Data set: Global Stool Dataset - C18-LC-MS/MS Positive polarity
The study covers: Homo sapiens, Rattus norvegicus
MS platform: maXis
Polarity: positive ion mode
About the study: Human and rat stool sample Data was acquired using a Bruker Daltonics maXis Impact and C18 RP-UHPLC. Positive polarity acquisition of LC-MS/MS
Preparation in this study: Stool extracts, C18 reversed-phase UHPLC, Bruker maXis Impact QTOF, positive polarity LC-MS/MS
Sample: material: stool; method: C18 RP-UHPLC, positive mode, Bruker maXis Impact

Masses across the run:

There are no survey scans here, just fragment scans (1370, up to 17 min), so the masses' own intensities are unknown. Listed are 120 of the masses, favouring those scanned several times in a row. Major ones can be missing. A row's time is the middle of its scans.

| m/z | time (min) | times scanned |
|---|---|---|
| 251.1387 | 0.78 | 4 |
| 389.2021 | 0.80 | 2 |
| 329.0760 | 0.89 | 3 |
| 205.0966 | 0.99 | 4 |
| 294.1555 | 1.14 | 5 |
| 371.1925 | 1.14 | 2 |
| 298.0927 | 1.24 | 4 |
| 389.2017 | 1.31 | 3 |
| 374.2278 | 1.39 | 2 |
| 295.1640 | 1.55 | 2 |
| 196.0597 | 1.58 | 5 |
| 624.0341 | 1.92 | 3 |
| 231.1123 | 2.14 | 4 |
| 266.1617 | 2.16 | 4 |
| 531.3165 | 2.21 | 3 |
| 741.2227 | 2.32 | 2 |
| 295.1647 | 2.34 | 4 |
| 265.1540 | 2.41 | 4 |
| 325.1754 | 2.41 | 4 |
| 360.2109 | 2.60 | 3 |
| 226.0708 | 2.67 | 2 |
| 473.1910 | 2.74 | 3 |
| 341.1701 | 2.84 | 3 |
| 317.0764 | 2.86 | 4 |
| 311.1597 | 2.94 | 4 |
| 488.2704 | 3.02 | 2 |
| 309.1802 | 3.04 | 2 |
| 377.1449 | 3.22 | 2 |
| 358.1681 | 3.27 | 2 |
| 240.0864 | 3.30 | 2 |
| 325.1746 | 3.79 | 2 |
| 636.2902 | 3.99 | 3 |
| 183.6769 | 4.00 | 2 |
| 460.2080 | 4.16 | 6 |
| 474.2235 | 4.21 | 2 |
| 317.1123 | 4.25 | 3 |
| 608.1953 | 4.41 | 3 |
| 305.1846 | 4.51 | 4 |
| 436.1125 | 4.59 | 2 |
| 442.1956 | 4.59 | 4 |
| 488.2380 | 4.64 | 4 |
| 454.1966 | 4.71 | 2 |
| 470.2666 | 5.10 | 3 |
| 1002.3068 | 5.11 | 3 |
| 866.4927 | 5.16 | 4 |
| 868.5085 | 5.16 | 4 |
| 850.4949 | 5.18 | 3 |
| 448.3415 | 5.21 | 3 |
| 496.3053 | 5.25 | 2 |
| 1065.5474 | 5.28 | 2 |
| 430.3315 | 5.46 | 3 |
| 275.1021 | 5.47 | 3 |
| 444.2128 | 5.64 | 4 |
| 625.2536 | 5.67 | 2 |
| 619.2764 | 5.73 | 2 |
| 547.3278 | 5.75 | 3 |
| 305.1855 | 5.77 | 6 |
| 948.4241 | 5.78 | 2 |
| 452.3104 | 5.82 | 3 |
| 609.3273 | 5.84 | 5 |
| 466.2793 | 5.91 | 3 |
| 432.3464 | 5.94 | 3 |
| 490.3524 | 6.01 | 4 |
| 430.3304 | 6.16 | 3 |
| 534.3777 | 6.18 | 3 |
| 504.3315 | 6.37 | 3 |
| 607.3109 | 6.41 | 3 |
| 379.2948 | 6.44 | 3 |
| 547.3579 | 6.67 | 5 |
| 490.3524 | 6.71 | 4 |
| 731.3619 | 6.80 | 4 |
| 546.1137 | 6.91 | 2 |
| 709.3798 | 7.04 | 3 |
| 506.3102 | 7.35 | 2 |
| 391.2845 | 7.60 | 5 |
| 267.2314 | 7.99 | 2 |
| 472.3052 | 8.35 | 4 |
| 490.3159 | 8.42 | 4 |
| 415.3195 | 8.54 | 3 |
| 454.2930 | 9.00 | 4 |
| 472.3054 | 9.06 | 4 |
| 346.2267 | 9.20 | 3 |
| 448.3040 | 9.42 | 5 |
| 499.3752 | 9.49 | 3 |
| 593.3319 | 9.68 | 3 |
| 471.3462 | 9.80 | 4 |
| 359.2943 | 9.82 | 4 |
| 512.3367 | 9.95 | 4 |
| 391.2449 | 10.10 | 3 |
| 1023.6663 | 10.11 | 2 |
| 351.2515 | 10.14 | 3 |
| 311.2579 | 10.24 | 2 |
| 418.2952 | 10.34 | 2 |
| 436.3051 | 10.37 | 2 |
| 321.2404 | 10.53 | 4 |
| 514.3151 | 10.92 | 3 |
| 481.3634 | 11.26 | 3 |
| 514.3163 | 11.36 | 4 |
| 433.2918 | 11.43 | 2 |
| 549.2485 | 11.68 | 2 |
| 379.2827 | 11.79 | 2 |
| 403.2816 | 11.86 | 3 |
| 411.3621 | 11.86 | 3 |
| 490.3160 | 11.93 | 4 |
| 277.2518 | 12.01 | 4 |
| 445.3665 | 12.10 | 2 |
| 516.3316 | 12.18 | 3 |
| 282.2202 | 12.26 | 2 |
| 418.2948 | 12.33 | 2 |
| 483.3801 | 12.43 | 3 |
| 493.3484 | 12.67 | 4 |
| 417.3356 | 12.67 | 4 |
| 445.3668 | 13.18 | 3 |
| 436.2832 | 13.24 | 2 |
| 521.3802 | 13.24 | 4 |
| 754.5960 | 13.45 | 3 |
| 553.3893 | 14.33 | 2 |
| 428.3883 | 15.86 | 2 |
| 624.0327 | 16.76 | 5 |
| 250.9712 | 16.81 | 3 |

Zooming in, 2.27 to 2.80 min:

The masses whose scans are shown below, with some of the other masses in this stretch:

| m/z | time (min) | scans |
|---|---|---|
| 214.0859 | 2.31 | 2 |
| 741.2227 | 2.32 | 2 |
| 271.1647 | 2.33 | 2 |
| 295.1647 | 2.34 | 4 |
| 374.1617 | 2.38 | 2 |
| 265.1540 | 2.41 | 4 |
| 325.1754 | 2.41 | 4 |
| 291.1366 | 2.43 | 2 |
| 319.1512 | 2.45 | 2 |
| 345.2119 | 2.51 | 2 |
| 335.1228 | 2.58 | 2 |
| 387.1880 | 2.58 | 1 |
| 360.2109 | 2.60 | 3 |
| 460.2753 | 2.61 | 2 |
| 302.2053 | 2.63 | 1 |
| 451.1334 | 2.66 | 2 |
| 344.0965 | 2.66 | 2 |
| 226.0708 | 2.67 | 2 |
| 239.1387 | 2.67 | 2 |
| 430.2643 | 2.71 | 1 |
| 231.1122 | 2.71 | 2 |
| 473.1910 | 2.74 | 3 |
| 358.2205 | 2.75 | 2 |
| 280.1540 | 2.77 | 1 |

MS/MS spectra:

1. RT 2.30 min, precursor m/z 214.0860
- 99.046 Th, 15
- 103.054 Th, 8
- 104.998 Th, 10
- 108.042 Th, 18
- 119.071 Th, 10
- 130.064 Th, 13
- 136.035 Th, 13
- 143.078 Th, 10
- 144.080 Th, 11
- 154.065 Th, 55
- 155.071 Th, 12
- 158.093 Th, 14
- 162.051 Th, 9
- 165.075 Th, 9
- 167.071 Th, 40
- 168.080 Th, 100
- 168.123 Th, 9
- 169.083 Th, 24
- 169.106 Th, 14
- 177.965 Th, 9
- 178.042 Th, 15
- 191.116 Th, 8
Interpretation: Precursor loses CH2O2 to 168.080, C2H4O2 to 154.065. Likely formula C13H11NO2 ([M+H]+, ion C13H12NO2+). (p = 0.83).
Chance of each structure for C13H11NO2 [M+H]+: 2,3-dihydro-1H-cyclopenta[b]quinoline-9-carboxylic acid, O=C(O)c1c2c(nc3ccccc13)CCC2: 12%; something else: 88%

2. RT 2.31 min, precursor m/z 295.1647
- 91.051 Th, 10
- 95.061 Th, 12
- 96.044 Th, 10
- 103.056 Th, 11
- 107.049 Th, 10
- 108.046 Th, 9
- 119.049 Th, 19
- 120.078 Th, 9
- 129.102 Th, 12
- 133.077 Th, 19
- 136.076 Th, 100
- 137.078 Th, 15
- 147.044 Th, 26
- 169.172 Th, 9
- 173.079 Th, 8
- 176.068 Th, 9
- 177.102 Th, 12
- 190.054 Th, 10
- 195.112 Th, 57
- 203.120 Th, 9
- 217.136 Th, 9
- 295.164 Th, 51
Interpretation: Assigned ions: 195.112 C10H15N2O2+, 147.044 C9H7O2+, 136.076 C8H10NO+, 119.049 C8H7O+. Tentatively H-Tyr-Ile-OH, CCC(C)C(NC(=O)C(N)Cc1ccc(O)cc1)C(=O)O or a related isomer (C15H22N2O4, [M+H]+). (p = 0.58) Likely class: Carboxylic acids and derivatives.

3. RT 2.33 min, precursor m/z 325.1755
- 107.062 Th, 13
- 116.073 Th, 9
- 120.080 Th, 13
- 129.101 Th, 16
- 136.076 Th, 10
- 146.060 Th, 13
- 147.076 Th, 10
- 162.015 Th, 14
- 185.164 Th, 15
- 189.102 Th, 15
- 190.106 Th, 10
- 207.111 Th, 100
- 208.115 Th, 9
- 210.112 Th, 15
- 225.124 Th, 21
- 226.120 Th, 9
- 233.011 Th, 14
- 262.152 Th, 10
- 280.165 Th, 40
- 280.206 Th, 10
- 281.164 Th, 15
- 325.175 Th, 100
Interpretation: Tentative composition C16H25N2O5+. A better scan would help confirm this.

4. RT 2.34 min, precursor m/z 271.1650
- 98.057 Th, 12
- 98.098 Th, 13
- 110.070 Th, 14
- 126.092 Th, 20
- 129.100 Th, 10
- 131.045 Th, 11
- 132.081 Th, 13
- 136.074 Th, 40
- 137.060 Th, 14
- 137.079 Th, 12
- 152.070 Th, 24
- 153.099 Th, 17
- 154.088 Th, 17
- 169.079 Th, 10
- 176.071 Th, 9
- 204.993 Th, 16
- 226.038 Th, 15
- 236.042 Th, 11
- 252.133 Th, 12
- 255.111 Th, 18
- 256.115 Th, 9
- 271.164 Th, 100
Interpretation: Tentative composition C13H23N2O4+. A better scan would help confirm this.

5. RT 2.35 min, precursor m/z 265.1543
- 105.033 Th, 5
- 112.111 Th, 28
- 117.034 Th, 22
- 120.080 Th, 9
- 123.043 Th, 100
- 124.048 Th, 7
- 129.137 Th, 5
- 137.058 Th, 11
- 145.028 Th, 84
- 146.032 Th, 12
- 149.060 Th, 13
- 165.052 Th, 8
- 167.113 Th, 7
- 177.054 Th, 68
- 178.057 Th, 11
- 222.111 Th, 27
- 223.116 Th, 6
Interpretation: Tentatively Feruloylputrescine, COc1cc(C=CC(=O)NCCCCN)ccc1O or a related isomer (C14H20N2O3, [M+H]+). A better scan would help confirm this. (p = 0.55).
Chance of each structure for C14H20N2O3 [M+H]+: Feruloylputrescine, COc1cc(C=CC(=O)NCCCCN)ccc1O: 42%; COc1ccc(C=CC(=O)NCCCCN)cc1O: 12%; something else: 46%

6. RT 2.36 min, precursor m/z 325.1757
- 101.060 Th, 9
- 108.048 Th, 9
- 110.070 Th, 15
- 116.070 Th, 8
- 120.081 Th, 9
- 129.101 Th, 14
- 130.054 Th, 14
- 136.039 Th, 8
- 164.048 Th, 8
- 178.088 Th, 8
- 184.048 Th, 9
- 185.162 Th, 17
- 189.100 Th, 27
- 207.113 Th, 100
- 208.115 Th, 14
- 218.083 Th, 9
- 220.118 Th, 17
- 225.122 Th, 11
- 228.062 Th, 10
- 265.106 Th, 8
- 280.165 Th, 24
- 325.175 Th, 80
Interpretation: Likely formula C16H24N2O5 ([M+H]+, ion C16H25N2O5+). A better scan would help confirm this. (p = 0.72)

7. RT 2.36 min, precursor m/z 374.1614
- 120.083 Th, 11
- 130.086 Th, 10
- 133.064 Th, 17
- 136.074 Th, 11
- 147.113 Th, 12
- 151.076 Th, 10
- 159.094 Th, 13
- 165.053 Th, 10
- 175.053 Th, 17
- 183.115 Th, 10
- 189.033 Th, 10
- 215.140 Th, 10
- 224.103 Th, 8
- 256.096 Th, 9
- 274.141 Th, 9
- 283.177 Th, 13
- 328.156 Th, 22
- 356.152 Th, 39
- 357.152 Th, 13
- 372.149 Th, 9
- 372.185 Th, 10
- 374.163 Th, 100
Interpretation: Precursor loses H2O to 356.152, CH2O2 to 328.156.

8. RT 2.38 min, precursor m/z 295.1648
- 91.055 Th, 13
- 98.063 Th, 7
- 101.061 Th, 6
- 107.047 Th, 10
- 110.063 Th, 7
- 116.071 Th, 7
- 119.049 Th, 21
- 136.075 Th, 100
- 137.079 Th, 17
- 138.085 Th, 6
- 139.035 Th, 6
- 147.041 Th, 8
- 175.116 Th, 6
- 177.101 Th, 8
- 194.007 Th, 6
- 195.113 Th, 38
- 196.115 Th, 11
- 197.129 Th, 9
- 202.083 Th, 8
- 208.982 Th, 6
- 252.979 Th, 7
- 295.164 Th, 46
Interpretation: Tentatively H-Tyr-Ile-OH, CCC(C)C(NC(=O)C(N)Cc1ccc(O)cc1)C(=O)O or a related isomer (C15H22N2O4, [M+H]+). (p = 0.58) Likely class: Carboxylic acids and derivatives.

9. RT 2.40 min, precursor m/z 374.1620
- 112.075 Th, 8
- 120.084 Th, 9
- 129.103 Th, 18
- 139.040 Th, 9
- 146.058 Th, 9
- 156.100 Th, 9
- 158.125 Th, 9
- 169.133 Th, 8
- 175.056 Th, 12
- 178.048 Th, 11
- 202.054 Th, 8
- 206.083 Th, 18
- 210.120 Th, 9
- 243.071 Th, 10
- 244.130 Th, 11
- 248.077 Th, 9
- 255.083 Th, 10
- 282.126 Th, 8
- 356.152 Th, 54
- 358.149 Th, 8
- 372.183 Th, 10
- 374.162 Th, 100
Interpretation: Precursor loses H2O to 356.152. Low-mass fragments fit 169.133 C9H17N2O+.

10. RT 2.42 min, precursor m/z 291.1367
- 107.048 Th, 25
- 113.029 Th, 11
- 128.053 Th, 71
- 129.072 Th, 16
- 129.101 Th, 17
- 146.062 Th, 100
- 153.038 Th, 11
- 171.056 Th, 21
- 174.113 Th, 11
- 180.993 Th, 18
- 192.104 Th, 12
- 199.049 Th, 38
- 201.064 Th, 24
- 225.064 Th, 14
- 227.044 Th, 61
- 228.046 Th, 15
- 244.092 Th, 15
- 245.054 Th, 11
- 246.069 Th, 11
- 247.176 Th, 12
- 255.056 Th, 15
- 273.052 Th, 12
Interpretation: Unassigned.

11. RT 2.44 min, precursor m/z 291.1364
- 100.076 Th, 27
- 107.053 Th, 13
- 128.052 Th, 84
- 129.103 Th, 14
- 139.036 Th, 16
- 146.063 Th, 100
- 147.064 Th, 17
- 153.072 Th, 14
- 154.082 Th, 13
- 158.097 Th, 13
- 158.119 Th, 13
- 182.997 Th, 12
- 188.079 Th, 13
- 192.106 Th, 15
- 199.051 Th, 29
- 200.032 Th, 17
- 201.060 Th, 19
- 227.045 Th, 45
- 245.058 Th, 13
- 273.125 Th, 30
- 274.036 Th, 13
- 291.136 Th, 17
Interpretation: Precursor loses H2O to 273.125. Low-mass fragments fit 158.097 C11H12N+, 100.076 C5H10NO+.

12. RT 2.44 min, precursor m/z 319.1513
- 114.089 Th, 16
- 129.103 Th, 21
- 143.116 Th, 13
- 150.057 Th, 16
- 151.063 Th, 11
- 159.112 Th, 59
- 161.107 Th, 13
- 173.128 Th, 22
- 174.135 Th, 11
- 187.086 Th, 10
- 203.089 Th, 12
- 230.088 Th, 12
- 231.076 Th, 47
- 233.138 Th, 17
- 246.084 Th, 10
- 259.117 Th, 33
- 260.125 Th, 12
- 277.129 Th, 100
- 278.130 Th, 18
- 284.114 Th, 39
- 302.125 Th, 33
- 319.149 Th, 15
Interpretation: Precursor loses NH3 to 302.125, H2O + NH3 to 284.114. Tentative composition C14H19N6O3+. (p = 0.74)

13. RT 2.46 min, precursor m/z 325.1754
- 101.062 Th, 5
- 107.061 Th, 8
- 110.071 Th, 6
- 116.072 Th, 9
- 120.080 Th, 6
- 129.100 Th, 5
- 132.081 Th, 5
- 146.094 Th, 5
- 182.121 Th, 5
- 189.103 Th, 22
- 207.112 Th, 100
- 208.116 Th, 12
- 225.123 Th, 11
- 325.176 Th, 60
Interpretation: Likely formula C16H24N2O5 ([M+H]+, ion C16H25N2O5+). A better scan would help confirm this. (p = 0.72)

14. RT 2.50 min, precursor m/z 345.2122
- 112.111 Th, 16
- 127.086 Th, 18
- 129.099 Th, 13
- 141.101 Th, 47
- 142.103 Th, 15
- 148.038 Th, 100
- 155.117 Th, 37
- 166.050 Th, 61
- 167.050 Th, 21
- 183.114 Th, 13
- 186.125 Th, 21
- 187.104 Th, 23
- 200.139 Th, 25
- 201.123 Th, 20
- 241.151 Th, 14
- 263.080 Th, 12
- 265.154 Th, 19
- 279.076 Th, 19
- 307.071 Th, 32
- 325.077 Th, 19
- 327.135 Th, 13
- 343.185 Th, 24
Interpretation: Likely formula C15H28N4O5 ([M+H]+, ion C15H29N4O5+). A better scan would help confirm this. (p = 0.92)

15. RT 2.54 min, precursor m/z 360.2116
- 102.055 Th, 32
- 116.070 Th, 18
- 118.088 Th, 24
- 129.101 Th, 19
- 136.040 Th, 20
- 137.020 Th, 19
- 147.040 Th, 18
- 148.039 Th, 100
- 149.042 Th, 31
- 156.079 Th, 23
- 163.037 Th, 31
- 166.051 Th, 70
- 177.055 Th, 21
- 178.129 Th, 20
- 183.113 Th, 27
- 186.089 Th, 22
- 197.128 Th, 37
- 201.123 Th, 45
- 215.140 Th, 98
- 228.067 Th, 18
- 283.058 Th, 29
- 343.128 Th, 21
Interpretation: Fragment formulas: 201.123 C9H17N2O3+, 197.128 C10H17N2O2+, 148.039 C8H6NO2+. Tentative composition C16H30N3O6+.

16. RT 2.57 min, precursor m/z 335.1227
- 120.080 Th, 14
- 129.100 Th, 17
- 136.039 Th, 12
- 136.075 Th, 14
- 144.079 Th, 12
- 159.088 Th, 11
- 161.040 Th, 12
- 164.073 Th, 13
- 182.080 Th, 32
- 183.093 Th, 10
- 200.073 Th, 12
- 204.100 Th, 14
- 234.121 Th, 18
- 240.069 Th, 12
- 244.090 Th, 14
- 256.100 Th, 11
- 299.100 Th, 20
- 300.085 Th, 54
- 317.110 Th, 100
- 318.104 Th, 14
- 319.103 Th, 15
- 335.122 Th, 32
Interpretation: Precursor loses H2O + NH3 to 300.085, 2 H2O to 299.100. Composition C16H19N2O6+; not identified further. A better scan would help confirm this. (p = 0.95)

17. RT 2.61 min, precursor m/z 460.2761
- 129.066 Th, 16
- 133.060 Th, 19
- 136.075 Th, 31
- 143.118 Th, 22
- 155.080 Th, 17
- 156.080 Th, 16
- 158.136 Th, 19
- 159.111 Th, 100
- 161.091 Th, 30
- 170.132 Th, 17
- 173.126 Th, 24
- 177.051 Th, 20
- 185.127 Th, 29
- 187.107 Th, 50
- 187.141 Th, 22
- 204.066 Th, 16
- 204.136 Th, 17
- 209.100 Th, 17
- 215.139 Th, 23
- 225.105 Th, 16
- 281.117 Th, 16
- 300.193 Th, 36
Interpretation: Likely formula C20H37N5O7 ([M+H]+, ion C20H38N5O7+). A better scan would help confirm this. (p = 0.80)

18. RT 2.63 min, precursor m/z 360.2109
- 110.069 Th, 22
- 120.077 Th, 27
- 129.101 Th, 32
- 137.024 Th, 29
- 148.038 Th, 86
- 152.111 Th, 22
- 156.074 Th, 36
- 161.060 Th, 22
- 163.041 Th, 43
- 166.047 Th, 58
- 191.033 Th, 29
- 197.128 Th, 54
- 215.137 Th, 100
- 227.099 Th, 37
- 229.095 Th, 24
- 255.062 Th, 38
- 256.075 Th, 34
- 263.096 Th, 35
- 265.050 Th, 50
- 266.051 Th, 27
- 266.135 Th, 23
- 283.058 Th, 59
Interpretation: Composition C16H30N3O6+; not identified further. A better scan would help confirm this.

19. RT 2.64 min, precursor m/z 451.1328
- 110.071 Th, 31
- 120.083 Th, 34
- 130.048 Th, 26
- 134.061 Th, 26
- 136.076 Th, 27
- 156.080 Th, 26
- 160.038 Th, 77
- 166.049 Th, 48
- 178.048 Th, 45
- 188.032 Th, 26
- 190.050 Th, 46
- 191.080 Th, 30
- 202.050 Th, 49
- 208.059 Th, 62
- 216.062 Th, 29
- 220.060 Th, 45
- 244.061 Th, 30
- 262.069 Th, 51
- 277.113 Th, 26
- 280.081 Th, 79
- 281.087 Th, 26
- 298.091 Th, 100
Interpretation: Tentative composition C20H23N2O10+. Another ion of the same compound would help confirm this. (p = 0.69)

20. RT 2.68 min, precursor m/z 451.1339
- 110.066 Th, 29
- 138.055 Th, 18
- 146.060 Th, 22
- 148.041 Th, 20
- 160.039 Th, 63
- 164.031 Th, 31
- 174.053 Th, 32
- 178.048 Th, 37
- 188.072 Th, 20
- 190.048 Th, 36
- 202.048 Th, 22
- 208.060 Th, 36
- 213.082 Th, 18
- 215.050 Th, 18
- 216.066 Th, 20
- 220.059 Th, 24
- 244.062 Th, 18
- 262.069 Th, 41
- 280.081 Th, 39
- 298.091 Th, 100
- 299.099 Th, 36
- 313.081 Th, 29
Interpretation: Tentative composition C20H23N2O10+. Another ion of the same compound would help confirm this. (p = 0.79)

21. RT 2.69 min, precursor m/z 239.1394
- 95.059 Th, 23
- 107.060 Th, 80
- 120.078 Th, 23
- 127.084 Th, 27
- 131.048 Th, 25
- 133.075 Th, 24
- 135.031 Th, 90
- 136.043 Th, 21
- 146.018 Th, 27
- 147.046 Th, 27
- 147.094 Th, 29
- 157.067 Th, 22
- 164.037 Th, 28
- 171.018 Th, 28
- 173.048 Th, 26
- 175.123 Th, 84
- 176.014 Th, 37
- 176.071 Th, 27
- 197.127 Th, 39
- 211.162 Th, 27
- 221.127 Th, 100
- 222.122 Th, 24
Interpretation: Precursor loses CH2O2 + H2O to 175.123. Tentative composition C12H19N2O3+. A better scan would help confirm this. Much of the strong signal is not assigned to this ion.

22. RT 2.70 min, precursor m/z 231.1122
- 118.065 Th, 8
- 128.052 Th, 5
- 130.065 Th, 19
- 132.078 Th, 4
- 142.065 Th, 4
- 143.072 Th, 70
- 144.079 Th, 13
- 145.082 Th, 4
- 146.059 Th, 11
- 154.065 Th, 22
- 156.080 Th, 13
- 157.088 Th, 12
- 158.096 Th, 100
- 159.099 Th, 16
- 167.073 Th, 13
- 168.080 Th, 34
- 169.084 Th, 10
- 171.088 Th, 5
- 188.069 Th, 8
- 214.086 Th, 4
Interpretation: Fragment formulas: 168.080 C12H10N+, 158.096 C11H12N+, 154.065 C11H8N+. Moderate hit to Tetrahydroharman-3-carboxylic acid, CC1NC(C(=O)O)Cc2c1[nH]c1ccccc21; C13H14N2O2 as [M+H]+. The formula is firmer than the structure. Class: Harmala alkaloids.

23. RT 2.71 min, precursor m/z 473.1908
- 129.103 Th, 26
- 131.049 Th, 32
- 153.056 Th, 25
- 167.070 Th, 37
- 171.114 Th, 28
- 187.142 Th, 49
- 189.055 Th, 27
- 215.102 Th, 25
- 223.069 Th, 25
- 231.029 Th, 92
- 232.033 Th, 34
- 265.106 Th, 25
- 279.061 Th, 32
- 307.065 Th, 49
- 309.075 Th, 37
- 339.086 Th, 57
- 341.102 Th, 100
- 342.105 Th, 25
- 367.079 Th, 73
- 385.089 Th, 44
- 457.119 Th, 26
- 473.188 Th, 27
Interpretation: Unknown.

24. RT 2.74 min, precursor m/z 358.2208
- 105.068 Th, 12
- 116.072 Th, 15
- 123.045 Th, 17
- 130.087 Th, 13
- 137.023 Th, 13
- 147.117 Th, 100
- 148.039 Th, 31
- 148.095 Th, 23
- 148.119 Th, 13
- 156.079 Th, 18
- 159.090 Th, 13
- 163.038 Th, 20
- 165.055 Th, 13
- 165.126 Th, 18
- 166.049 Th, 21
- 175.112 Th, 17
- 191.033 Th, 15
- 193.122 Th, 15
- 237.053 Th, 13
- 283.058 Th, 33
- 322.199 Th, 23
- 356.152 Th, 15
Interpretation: Precursor loses 2 H2O to 322.199. Tentative composition C18H32NO6+. (p = 0.57)

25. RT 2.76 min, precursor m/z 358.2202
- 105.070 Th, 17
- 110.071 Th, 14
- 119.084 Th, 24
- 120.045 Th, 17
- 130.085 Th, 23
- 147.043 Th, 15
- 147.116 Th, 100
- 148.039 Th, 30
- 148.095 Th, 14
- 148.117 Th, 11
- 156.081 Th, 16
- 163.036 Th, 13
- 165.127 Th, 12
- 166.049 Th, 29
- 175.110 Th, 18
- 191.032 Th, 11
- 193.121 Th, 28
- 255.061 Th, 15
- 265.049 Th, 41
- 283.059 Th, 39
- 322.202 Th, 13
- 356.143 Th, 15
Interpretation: Low-mass fragments fit 156.081 C11H10N+, 147.116 C11H15+, 119.084 C9H11+, 110.071 C5H8N3+, 105.070 C8H9+.

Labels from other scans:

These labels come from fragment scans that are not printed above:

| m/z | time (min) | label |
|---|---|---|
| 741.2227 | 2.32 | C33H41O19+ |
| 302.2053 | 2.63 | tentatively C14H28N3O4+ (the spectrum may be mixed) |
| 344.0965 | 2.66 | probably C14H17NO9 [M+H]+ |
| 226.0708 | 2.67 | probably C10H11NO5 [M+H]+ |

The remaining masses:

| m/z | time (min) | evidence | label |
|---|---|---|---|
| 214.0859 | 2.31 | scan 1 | probably C13H11NO2 [M+H]+ |
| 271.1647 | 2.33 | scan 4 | tentatively C13H23N2O4+ |
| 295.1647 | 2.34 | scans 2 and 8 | tentatively H-Tyr-Ile-OH or an isomer, C15H22N2O4 [M+H]+ |
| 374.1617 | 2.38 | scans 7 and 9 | no label |
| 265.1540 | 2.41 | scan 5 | tentatively Feruloylputrescine or an isomer, C14H20N2O3 [M+H]+ |
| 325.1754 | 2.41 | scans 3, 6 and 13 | probably C16H24N2O5 [M+H]+ |
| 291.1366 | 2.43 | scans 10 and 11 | no label |
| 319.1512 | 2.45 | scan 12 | tentatively C14H19N6O3+ |
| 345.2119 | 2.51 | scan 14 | probably C15H28N4O5 [M+H]+ |
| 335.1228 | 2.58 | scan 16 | probably C16H19N2O6+ |
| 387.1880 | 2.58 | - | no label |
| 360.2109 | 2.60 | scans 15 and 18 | tentatively C16H30N3O6+ |
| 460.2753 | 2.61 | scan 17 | probably C20H37N5O7 [M+H]+ |
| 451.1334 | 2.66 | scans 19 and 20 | tentatively C20H23N2O10+ |
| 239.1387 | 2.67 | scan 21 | tentatively C12H19N2O3+ (the spectrum may be mixed) |
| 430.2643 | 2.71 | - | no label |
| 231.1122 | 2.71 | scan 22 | tentatively Tetrahydroharman-3-carboxylic acid or an isomer, C13H14N2O2 [M+H]+ |
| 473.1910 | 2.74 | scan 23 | no label |
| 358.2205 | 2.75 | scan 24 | tentatively C18H32NO6+ |
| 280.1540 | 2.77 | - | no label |